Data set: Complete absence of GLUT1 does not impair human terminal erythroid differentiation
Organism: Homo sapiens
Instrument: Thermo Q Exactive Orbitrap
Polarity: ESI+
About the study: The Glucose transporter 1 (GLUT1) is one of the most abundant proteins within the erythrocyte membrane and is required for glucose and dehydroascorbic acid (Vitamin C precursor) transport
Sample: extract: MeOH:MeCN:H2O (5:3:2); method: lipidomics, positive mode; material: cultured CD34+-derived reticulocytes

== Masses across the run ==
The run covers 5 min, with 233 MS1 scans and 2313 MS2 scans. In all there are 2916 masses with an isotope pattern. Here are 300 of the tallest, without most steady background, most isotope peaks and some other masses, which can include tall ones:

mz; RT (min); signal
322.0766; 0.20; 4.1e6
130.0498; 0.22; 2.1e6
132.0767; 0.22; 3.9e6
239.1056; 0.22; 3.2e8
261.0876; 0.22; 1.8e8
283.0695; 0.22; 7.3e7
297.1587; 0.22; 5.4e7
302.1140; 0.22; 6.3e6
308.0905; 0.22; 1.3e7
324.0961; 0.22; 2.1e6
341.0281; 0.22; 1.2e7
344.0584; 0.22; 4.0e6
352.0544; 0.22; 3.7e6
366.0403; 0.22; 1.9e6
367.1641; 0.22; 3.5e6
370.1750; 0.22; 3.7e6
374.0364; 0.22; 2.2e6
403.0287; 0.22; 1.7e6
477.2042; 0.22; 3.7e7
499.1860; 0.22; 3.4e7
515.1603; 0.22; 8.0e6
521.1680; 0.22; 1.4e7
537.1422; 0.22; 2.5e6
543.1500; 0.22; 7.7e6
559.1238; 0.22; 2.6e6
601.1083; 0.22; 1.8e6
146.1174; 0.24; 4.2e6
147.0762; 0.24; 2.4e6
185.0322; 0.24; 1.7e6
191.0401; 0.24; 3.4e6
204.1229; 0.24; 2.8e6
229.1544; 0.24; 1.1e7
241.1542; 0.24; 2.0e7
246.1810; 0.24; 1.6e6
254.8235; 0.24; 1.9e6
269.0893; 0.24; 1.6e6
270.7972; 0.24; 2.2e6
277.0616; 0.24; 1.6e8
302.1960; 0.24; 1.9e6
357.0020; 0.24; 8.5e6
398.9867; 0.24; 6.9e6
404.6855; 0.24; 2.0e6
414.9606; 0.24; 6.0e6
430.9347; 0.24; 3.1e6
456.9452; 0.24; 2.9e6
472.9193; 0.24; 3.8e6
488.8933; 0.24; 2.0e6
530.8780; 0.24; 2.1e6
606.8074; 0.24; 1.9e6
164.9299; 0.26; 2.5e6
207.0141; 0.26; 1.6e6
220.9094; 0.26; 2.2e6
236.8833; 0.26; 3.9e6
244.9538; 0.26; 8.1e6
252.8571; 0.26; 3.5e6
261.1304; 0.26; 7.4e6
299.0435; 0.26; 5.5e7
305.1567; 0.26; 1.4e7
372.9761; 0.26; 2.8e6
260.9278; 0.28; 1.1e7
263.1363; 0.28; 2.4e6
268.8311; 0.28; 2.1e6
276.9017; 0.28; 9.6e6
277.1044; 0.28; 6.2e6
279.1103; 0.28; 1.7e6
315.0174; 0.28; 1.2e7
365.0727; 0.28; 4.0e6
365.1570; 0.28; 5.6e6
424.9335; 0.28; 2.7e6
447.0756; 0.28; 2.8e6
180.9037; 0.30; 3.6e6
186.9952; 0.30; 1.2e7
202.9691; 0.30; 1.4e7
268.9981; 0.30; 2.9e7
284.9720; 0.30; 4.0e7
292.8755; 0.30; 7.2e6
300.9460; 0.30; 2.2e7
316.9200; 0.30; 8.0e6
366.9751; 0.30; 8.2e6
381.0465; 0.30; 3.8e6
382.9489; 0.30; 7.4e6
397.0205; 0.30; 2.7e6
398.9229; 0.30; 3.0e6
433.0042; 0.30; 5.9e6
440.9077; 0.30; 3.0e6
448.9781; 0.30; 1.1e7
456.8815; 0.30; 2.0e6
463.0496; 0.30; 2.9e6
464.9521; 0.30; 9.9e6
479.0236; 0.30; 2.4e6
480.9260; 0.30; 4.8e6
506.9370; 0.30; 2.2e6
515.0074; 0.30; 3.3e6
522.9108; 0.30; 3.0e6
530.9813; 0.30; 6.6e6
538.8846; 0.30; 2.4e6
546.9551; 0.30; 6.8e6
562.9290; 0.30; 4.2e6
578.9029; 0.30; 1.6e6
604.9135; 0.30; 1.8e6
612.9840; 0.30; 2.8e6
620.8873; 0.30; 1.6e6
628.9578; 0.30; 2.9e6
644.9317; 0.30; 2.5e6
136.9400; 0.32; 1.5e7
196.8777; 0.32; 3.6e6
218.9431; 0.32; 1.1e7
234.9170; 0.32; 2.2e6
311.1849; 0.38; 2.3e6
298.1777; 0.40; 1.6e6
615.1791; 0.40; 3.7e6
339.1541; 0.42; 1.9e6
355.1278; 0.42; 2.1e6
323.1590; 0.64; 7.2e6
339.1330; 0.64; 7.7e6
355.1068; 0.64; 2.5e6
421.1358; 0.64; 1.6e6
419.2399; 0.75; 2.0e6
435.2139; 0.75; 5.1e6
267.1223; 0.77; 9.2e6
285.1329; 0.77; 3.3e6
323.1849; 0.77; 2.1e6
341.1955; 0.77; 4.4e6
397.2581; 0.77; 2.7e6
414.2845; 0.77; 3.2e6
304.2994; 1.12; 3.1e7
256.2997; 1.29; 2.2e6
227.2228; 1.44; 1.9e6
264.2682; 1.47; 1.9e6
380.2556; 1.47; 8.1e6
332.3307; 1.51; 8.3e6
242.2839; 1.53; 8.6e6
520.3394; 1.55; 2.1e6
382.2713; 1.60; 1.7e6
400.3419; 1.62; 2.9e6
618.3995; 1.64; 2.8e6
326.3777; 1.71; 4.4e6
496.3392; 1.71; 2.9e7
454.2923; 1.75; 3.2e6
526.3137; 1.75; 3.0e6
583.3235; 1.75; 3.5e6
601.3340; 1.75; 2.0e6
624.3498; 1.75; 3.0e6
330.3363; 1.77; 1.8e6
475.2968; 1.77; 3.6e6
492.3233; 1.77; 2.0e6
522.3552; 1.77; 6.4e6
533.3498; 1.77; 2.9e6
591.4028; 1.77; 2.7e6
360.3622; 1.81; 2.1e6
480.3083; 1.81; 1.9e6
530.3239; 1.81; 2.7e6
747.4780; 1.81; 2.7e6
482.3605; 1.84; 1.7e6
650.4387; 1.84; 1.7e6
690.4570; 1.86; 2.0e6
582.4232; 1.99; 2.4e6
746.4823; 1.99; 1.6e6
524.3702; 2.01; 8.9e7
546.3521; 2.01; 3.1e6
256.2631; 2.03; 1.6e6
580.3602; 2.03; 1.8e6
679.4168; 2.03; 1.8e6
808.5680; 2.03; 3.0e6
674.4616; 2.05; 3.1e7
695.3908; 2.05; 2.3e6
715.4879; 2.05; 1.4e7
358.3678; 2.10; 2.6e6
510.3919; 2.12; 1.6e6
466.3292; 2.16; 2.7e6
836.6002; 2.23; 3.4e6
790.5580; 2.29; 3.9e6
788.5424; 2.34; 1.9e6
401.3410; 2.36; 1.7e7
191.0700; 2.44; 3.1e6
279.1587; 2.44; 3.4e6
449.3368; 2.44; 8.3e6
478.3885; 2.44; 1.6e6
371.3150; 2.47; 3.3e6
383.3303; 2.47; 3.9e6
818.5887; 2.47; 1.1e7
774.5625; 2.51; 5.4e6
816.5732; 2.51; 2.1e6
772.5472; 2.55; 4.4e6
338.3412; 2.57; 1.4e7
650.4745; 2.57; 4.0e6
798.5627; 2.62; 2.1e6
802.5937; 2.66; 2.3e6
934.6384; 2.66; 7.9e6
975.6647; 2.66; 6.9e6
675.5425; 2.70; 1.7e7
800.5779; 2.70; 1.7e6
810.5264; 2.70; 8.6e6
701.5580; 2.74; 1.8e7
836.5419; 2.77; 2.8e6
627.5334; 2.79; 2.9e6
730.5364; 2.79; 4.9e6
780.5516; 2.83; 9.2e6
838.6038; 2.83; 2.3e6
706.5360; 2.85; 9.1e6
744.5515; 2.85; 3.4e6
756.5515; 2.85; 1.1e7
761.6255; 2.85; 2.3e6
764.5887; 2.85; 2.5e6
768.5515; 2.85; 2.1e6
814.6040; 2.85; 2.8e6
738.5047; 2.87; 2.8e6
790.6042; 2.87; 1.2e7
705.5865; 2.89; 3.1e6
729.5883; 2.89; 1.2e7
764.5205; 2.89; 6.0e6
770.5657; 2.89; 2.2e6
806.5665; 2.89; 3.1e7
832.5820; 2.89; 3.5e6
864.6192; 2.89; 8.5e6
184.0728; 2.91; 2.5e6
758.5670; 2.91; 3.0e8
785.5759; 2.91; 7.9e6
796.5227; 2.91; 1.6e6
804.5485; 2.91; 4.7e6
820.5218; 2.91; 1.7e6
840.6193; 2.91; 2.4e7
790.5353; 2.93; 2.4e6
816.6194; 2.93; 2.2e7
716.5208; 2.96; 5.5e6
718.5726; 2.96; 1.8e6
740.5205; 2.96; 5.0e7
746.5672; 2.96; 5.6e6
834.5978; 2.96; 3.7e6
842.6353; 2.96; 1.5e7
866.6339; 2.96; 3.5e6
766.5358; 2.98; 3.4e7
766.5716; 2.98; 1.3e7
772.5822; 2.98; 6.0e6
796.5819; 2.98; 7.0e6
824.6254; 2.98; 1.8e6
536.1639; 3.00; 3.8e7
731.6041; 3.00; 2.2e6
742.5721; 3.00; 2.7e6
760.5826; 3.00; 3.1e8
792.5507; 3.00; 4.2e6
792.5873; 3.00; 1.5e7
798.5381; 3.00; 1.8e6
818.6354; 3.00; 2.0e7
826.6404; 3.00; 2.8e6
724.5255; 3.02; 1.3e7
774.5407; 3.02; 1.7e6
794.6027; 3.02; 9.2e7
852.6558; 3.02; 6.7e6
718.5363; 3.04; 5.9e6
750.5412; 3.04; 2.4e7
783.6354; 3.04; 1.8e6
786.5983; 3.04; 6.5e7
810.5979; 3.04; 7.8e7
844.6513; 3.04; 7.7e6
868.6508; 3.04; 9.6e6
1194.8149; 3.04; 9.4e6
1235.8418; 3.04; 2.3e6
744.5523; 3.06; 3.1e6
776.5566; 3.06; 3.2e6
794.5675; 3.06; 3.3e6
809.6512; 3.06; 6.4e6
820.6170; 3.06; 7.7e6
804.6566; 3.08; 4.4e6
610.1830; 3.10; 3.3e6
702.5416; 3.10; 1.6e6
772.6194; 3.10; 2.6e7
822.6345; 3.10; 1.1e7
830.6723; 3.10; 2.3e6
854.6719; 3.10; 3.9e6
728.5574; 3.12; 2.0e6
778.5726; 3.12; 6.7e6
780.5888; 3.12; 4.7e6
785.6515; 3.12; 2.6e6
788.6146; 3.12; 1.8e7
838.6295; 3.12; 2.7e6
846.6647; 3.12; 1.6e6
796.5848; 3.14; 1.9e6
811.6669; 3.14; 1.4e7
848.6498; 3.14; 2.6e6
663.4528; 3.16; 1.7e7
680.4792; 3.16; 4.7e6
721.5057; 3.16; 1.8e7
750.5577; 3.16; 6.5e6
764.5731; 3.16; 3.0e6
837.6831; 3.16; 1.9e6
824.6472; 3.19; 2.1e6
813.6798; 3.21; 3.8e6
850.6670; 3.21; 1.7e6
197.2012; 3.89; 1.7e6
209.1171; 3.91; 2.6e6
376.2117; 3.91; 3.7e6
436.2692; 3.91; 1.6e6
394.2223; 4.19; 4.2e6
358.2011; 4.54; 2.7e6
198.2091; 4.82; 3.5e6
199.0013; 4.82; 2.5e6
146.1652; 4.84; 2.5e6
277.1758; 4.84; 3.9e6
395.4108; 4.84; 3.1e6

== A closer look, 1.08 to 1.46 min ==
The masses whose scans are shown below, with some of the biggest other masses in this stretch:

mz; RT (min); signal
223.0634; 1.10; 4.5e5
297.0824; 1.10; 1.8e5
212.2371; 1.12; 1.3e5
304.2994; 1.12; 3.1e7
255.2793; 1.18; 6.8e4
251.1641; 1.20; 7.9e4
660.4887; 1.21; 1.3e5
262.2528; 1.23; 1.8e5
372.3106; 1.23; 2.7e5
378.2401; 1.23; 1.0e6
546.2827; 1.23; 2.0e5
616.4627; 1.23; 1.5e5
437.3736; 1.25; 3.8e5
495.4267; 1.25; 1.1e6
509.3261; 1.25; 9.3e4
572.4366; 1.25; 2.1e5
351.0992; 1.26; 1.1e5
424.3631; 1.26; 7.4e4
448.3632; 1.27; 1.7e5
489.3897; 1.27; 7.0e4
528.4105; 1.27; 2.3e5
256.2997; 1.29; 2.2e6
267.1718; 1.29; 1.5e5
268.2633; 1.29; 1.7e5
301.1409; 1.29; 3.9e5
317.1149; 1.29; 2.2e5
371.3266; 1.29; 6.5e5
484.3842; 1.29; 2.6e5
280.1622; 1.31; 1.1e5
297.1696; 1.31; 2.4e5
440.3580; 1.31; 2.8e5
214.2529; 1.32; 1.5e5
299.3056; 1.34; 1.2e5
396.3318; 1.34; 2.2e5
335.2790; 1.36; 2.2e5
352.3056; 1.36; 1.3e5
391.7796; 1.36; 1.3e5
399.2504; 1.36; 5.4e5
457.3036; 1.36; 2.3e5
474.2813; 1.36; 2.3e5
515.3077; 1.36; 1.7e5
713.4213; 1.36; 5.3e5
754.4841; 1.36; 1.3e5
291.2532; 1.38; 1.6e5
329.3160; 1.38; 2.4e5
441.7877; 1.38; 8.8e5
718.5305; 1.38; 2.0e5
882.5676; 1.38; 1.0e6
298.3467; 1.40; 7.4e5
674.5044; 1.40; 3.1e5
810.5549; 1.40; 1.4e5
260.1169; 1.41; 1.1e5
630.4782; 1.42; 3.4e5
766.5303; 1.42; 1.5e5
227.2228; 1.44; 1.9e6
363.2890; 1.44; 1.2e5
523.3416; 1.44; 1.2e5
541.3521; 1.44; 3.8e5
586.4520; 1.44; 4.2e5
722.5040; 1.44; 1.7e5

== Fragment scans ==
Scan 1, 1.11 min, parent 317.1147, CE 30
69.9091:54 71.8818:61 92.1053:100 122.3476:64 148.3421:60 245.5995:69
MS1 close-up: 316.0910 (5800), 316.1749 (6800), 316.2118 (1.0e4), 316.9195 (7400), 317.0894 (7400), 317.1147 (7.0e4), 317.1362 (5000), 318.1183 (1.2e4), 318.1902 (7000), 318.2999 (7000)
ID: Tentative composition C16H22KO4+. Much of the strong signal is not assigned to this ion.

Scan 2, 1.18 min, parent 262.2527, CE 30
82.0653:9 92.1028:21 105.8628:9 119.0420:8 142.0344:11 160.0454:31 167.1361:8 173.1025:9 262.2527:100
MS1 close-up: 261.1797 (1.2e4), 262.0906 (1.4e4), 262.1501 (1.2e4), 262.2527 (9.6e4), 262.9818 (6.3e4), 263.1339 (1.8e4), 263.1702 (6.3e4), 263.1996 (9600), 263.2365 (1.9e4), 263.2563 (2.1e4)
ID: The ion is C18H32N+. A better scan would help confirm this.

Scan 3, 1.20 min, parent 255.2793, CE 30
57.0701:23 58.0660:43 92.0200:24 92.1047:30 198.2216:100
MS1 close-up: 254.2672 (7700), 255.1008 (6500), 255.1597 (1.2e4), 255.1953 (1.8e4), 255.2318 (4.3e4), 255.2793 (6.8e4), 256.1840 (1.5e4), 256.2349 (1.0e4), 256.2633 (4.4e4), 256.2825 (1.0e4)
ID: Tentative composition C16H35N2+. The spectrum may be mixed.
Peaks: 198.2216 = C13H28N+ (loss of C3H7N); 58.0660 = C3H8N+; 57.0701 = C4H9+

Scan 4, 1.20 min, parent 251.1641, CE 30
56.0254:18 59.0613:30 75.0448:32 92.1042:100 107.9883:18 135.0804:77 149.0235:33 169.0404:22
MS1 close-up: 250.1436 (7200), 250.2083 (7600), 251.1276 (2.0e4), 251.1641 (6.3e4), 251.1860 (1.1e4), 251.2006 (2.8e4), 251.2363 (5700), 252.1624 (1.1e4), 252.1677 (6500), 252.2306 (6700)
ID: Tentative composition C15H23O3+. A better scan would help confirm this. Much of the strong signal is not assigned to this ion. The spectrum may be mixed.

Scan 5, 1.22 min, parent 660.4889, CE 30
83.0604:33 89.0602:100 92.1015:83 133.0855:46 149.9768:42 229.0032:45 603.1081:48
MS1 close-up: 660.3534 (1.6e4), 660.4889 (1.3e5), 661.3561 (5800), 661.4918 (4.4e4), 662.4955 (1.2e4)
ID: Tentative composition C32H70NO12+. Much of the strong signal is not assigned to this ion.

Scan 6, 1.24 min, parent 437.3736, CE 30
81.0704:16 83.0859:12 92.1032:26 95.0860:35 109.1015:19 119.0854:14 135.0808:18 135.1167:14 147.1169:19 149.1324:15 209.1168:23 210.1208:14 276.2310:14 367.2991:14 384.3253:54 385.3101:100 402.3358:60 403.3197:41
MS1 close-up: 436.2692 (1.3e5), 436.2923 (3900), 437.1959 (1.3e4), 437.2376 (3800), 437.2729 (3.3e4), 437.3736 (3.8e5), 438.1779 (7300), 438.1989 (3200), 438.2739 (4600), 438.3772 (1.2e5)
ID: Unassigned.

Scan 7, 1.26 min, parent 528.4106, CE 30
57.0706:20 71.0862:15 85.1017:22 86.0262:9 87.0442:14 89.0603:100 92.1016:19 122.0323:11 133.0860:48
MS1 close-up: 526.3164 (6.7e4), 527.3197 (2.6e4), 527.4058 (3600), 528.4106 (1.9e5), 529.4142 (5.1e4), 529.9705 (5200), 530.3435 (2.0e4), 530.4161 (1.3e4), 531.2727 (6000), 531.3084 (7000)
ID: [M+NH4]+ of C26H54O9; a weak lead is CCCCCCCCCCOCCOCCOCCOCCOCCOCCOCCOCCO or something close to it. Likely class: Organooxygen compounds.
Peaks: 133.0860 = C6H13O3+; 89.0603 = C4H9O2+; 87.0442 = C4H7O2+; 85.1017 = C6H13+; 71.0862 = C5H11+; 57.0706 = C4H9+

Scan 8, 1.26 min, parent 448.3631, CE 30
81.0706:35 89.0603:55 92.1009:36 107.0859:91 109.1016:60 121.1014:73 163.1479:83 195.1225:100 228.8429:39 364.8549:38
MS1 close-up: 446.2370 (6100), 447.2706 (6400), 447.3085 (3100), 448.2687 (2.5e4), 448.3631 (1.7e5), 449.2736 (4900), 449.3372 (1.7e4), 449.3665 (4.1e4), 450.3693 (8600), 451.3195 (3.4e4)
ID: Tentative composition C24H50NO6+.
Peaks: 195.1225 = C8H19O5+; 163.1479 = C12H19+; 121.1014 = C9H13+; 109.1016 = C8H13+; 107.0859 = C8H11+; 81.0706 = C6H9+

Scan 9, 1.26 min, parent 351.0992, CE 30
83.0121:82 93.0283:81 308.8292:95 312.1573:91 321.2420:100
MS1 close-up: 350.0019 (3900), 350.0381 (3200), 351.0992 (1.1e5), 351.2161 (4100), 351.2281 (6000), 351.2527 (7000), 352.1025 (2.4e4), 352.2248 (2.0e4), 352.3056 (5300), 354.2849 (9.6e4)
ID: The ion is C19H20KO4+. Another ion of the same compound would help confirm this. Much of the strong signal is not assigned to this ion.

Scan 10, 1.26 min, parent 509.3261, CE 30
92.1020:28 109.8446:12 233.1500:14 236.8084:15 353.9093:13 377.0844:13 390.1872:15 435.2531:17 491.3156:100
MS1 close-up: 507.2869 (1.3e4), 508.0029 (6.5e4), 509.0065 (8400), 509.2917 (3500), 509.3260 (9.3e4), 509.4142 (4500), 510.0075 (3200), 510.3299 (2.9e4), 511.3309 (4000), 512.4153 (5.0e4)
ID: Ranked ion formulas (unconfirmed): C32H45O5+, score 0.86. Top candidate: [M+H]+ of C32H44O5. Under C32H45O5+: fragment formulas: 491.3156 C32H43O4+, 435.2531 C28H35O4+.

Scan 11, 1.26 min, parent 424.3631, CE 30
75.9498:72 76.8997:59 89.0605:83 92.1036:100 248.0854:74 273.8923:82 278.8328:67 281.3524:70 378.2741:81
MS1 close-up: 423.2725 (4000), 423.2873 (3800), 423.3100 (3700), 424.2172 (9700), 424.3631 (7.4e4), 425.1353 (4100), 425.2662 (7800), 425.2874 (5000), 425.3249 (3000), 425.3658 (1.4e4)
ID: The ion is C22H50NO6+. A better scan would help confirm this. Much of the strong signal is not assigned to this ion.

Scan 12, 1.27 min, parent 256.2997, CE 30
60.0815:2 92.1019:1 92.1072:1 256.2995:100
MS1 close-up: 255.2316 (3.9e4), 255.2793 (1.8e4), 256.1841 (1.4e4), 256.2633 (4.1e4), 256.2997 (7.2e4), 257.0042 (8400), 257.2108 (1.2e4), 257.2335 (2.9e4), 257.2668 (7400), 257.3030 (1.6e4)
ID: The ion is C17H38N+. The spectrum may be mixed.

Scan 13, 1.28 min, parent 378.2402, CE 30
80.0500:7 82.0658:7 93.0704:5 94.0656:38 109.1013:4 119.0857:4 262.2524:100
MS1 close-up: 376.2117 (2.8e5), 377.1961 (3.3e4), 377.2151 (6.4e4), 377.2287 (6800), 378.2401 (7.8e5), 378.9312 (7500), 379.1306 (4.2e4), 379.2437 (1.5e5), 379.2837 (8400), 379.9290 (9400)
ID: The ion is C18H37NO5P+.

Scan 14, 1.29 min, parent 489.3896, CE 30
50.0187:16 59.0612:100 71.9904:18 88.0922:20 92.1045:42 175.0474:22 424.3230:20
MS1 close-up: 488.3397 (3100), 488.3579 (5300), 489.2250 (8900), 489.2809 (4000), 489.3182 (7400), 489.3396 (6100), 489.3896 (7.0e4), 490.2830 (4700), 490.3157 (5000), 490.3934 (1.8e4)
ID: Tentative composition C26H53N2O6+. Another ion of the same compound would help confirm this.
Peaks: 59.0612 = C2H7N2+

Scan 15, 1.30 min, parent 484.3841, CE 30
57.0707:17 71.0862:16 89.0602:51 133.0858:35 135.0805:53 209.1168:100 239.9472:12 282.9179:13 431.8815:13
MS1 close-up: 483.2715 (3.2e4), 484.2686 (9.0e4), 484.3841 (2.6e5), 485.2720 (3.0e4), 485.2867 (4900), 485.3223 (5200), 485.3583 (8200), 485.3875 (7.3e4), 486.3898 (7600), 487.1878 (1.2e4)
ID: No annotation.

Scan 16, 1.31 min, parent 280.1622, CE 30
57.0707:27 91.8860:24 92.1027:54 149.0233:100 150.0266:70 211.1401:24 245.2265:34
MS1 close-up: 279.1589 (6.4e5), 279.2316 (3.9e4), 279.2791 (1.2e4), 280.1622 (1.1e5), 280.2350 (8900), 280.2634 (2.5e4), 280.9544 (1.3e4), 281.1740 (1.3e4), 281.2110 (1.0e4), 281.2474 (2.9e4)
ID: The ion is C16H23O4+. The selected precursor is its M+1 isotope peak.

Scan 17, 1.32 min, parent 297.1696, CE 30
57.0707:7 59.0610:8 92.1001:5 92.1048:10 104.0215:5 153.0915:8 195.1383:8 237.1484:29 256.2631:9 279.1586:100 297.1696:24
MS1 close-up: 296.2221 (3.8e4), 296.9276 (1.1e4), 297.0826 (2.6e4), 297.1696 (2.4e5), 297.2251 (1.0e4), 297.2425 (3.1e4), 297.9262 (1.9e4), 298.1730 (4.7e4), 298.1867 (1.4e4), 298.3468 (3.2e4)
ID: Tentative composition C16H25O5+.

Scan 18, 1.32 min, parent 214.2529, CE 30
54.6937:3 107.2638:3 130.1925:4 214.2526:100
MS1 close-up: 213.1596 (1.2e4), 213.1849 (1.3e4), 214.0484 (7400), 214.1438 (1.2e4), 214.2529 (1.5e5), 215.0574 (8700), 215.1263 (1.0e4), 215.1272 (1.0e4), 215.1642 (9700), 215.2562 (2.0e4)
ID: The ion is C14H32N+. A better scan would help confirm this.

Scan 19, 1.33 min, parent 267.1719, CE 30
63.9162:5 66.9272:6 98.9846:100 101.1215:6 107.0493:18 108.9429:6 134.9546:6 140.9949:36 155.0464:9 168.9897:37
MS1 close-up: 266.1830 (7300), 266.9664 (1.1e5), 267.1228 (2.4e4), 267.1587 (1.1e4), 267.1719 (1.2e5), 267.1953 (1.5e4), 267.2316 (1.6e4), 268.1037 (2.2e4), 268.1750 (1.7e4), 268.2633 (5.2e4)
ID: [M+H]+ of C12H27O4P; a weak lead is Tributyl phosphate, CCCCOP(=O)(OCCCC)OCCCC or something close to it. Likely class: Organic phosphoric acids and derivatives. The spectrum may be mixed.
Ranked candidates for C12H27O4P [M+H]+: Tributyl phosphate, CCCCOP(=O)(OCCCC)OCCCC (31%); Triisobutyl phosphate, CC(C)COP(=O)(OCC(C)C)OCC(C)C (4%); none of these (65%)
Peaks: 155.0464 = C4H12O4P+; 107.0493 = C7H7O+; 98.9846 = H4O4P+

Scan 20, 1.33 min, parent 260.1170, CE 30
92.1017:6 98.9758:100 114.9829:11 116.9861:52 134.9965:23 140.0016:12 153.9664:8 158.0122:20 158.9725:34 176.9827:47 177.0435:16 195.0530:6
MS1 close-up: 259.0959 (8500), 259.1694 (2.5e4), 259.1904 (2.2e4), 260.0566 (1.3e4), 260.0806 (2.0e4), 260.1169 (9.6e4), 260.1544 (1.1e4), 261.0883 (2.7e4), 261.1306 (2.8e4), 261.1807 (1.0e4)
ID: Probably not a sample metabolite as such: calcium adduct ion, CaC10H22NO4+.

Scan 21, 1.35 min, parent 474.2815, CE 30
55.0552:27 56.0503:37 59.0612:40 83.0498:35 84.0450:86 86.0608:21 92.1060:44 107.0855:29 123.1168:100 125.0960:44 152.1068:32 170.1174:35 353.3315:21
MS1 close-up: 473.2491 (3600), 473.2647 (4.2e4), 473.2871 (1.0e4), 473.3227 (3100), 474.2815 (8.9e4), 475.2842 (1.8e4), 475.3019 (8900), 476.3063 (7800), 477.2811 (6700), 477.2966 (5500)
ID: Ranked ion formulas (unconfirmed): C22H40N3O8+, score 0.12.

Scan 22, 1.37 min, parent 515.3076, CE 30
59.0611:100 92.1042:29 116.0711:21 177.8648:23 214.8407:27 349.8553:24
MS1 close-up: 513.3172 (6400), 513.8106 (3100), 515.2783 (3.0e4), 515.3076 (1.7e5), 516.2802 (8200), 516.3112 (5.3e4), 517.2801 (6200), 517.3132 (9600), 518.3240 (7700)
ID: Unassigned.

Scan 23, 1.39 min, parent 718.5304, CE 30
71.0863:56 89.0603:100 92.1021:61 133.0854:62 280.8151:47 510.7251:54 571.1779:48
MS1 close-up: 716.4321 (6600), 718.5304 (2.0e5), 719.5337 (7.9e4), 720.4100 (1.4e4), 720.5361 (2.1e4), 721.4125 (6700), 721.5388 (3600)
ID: [M+NH4]+ of C35H72O13; a weak lead is CCCCCCCCCCCOCCOCCOCCOCCOCCOCCOCCOCCOCCOCCOCCOCCO or something close to it.
Ranked candidates for C35H72O13 [M+NH4]+: CCCCCCCCCCCOCCOCCOCCOCCOCCOCCOCCOCCOCCOCCOCCOCCO (17%); CCCCCCOCCOCCOCCOCCOCCOCCOCCOCCOCCOCCOCCOCCOCC(C)CC (5%); none of these (78%)
Peaks: 133.0854 = C6H13O3+; 89.0603 = C4H9O2+; 71.0863 = C5H11+

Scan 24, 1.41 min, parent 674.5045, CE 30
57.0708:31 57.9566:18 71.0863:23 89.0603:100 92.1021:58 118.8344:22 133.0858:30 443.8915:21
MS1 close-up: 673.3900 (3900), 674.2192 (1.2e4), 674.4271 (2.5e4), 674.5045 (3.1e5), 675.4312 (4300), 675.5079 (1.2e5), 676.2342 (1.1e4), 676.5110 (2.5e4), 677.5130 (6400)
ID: Tentative composition C33H72NO12+.
Peaks: 133.0858 = C6H13O3+; 89.0603 = C4H9O2+; 71.0863 = C5H11+; 57.0708 = C4H9+

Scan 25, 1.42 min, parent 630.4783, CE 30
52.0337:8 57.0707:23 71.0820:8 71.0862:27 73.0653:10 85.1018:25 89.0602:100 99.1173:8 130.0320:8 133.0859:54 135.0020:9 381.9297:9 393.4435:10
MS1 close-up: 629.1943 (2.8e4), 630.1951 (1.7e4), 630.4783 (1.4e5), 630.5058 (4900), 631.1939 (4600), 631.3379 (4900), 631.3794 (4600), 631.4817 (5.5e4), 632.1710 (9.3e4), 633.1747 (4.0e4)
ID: [M+NH4]+ of C31H64O11; a weak lead is CCCCCCCCCCCOCCOCCOCCOCCOCCOCCOCCOCCOCCOCCO or something close to it. Likely class: Organooxygen compounds.
Peaks: 133.0859 = C6H13O3+; 99.1173 = C7H15+; 89.0602 = C4H9O2+; 85.1018 = C6H13+; 73.0653 = C4H9O+; 71.0862 = C5H11+; 57.0707 = C4H9+

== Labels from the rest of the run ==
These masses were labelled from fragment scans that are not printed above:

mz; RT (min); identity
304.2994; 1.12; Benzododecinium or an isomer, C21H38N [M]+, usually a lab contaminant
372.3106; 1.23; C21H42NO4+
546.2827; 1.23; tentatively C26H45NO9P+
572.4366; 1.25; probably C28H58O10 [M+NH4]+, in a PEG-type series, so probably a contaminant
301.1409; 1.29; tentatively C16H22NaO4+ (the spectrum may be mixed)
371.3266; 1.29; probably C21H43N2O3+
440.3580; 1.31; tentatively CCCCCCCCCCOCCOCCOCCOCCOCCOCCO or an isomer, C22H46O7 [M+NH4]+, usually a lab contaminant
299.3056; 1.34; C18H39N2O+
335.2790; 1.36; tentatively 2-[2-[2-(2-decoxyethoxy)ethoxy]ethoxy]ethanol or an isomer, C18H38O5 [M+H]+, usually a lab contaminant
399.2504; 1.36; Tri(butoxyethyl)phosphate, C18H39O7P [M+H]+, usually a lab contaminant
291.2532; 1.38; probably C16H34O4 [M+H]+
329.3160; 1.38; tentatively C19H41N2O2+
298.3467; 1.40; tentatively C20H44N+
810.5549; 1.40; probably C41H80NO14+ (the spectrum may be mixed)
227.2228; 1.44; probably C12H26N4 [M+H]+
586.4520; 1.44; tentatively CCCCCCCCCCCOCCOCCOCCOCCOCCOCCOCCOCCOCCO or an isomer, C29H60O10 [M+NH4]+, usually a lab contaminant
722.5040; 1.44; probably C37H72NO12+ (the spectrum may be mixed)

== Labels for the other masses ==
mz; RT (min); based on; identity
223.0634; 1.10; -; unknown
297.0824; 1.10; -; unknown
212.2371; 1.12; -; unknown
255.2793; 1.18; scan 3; tentatively C16H35N2+ (the spectrum may be mixed)
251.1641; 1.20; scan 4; tentatively C15H23O3+ (the spectrum may be mixed)
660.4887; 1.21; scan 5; tentatively C32H70NO12+ (the spectrum may be mixed)
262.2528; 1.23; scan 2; probably C18H32N+
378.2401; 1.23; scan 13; probably C18H37NO5P+
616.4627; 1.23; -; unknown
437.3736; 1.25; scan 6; unknown
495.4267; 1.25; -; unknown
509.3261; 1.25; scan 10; unknown
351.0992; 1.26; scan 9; probably C19H20KO4+ (the spectrum may be mixed)
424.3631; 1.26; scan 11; probably C22H50NO6+ (the spectrum may be mixed)
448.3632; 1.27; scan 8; tentatively C24H50NO6+
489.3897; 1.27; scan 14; tentatively C26H53N2O6+
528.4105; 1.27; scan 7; tentatively CCCCCCCCCCOCCOCCOCCOCCOCCOCCOCCOCCO or an isomer, C26H54O9 [M+NH4]+, usually a lab contaminant
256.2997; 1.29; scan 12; probably C17H38N+ (the spectrum may be mixed)
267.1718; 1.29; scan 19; tentatively Tributyl phosphate or an isomer, C12H27O4P [M+H]+ (the spectrum may be mixed), usually a lab contaminant
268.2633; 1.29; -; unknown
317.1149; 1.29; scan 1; tentatively C16H22KO4+ (the spectrum may be mixed)
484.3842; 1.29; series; likely an ethoxylated polymer, one of a series 44.026 Da apart in neutral mass
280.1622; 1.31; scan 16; perhaps an isotope peak of C16H23O4+
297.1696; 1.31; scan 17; tentatively C16H25O5+
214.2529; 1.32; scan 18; probably C14H32N+
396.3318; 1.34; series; likely an ethoxylated polymer, one of a series 44.026 Da apart in neutral mass
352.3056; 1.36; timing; probably [M+NH4]+ of the molecule that gives 335.2790 (C18H38O5), usually a lab contaminant
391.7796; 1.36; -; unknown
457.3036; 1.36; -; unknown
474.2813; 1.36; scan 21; unknown
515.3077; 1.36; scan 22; unknown
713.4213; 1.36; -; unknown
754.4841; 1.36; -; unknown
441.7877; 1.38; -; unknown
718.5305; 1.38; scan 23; tentatively CCCCCCCCCCCOCCOCCOCCOCCOCCOCCOCCOCCOCCOCCOCCOCCO or an isomer, C35H72O13 [M+NH4]+, usually a lab contaminant
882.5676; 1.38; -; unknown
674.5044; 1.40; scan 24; tentatively C33H72NO12+, in a PEG-type series, so probably a contaminant
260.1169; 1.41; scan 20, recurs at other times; probably a calcium adduct ion (perhaps background, or a peak's tail)
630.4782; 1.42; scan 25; tentatively CCCCCCCCCCCOCCOCCOCCOCCOCCOCCOCCOCCOCCOCCO or an isomer, C31H64O11 [M+NH4]+, usually a lab contaminant
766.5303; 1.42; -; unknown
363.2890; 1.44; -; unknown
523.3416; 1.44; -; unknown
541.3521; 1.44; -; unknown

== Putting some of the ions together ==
- At 1.36 min, 2 masses probably come from one molecule, tentatively 2-[2-[2-(2-decoxyethoxy)ethoxy]ethoxy]ethanol or an isomer (C18H38O5), usually a lab contaminant: 335.2790 [M+H]+ and 352.3056 [M+NH4]+.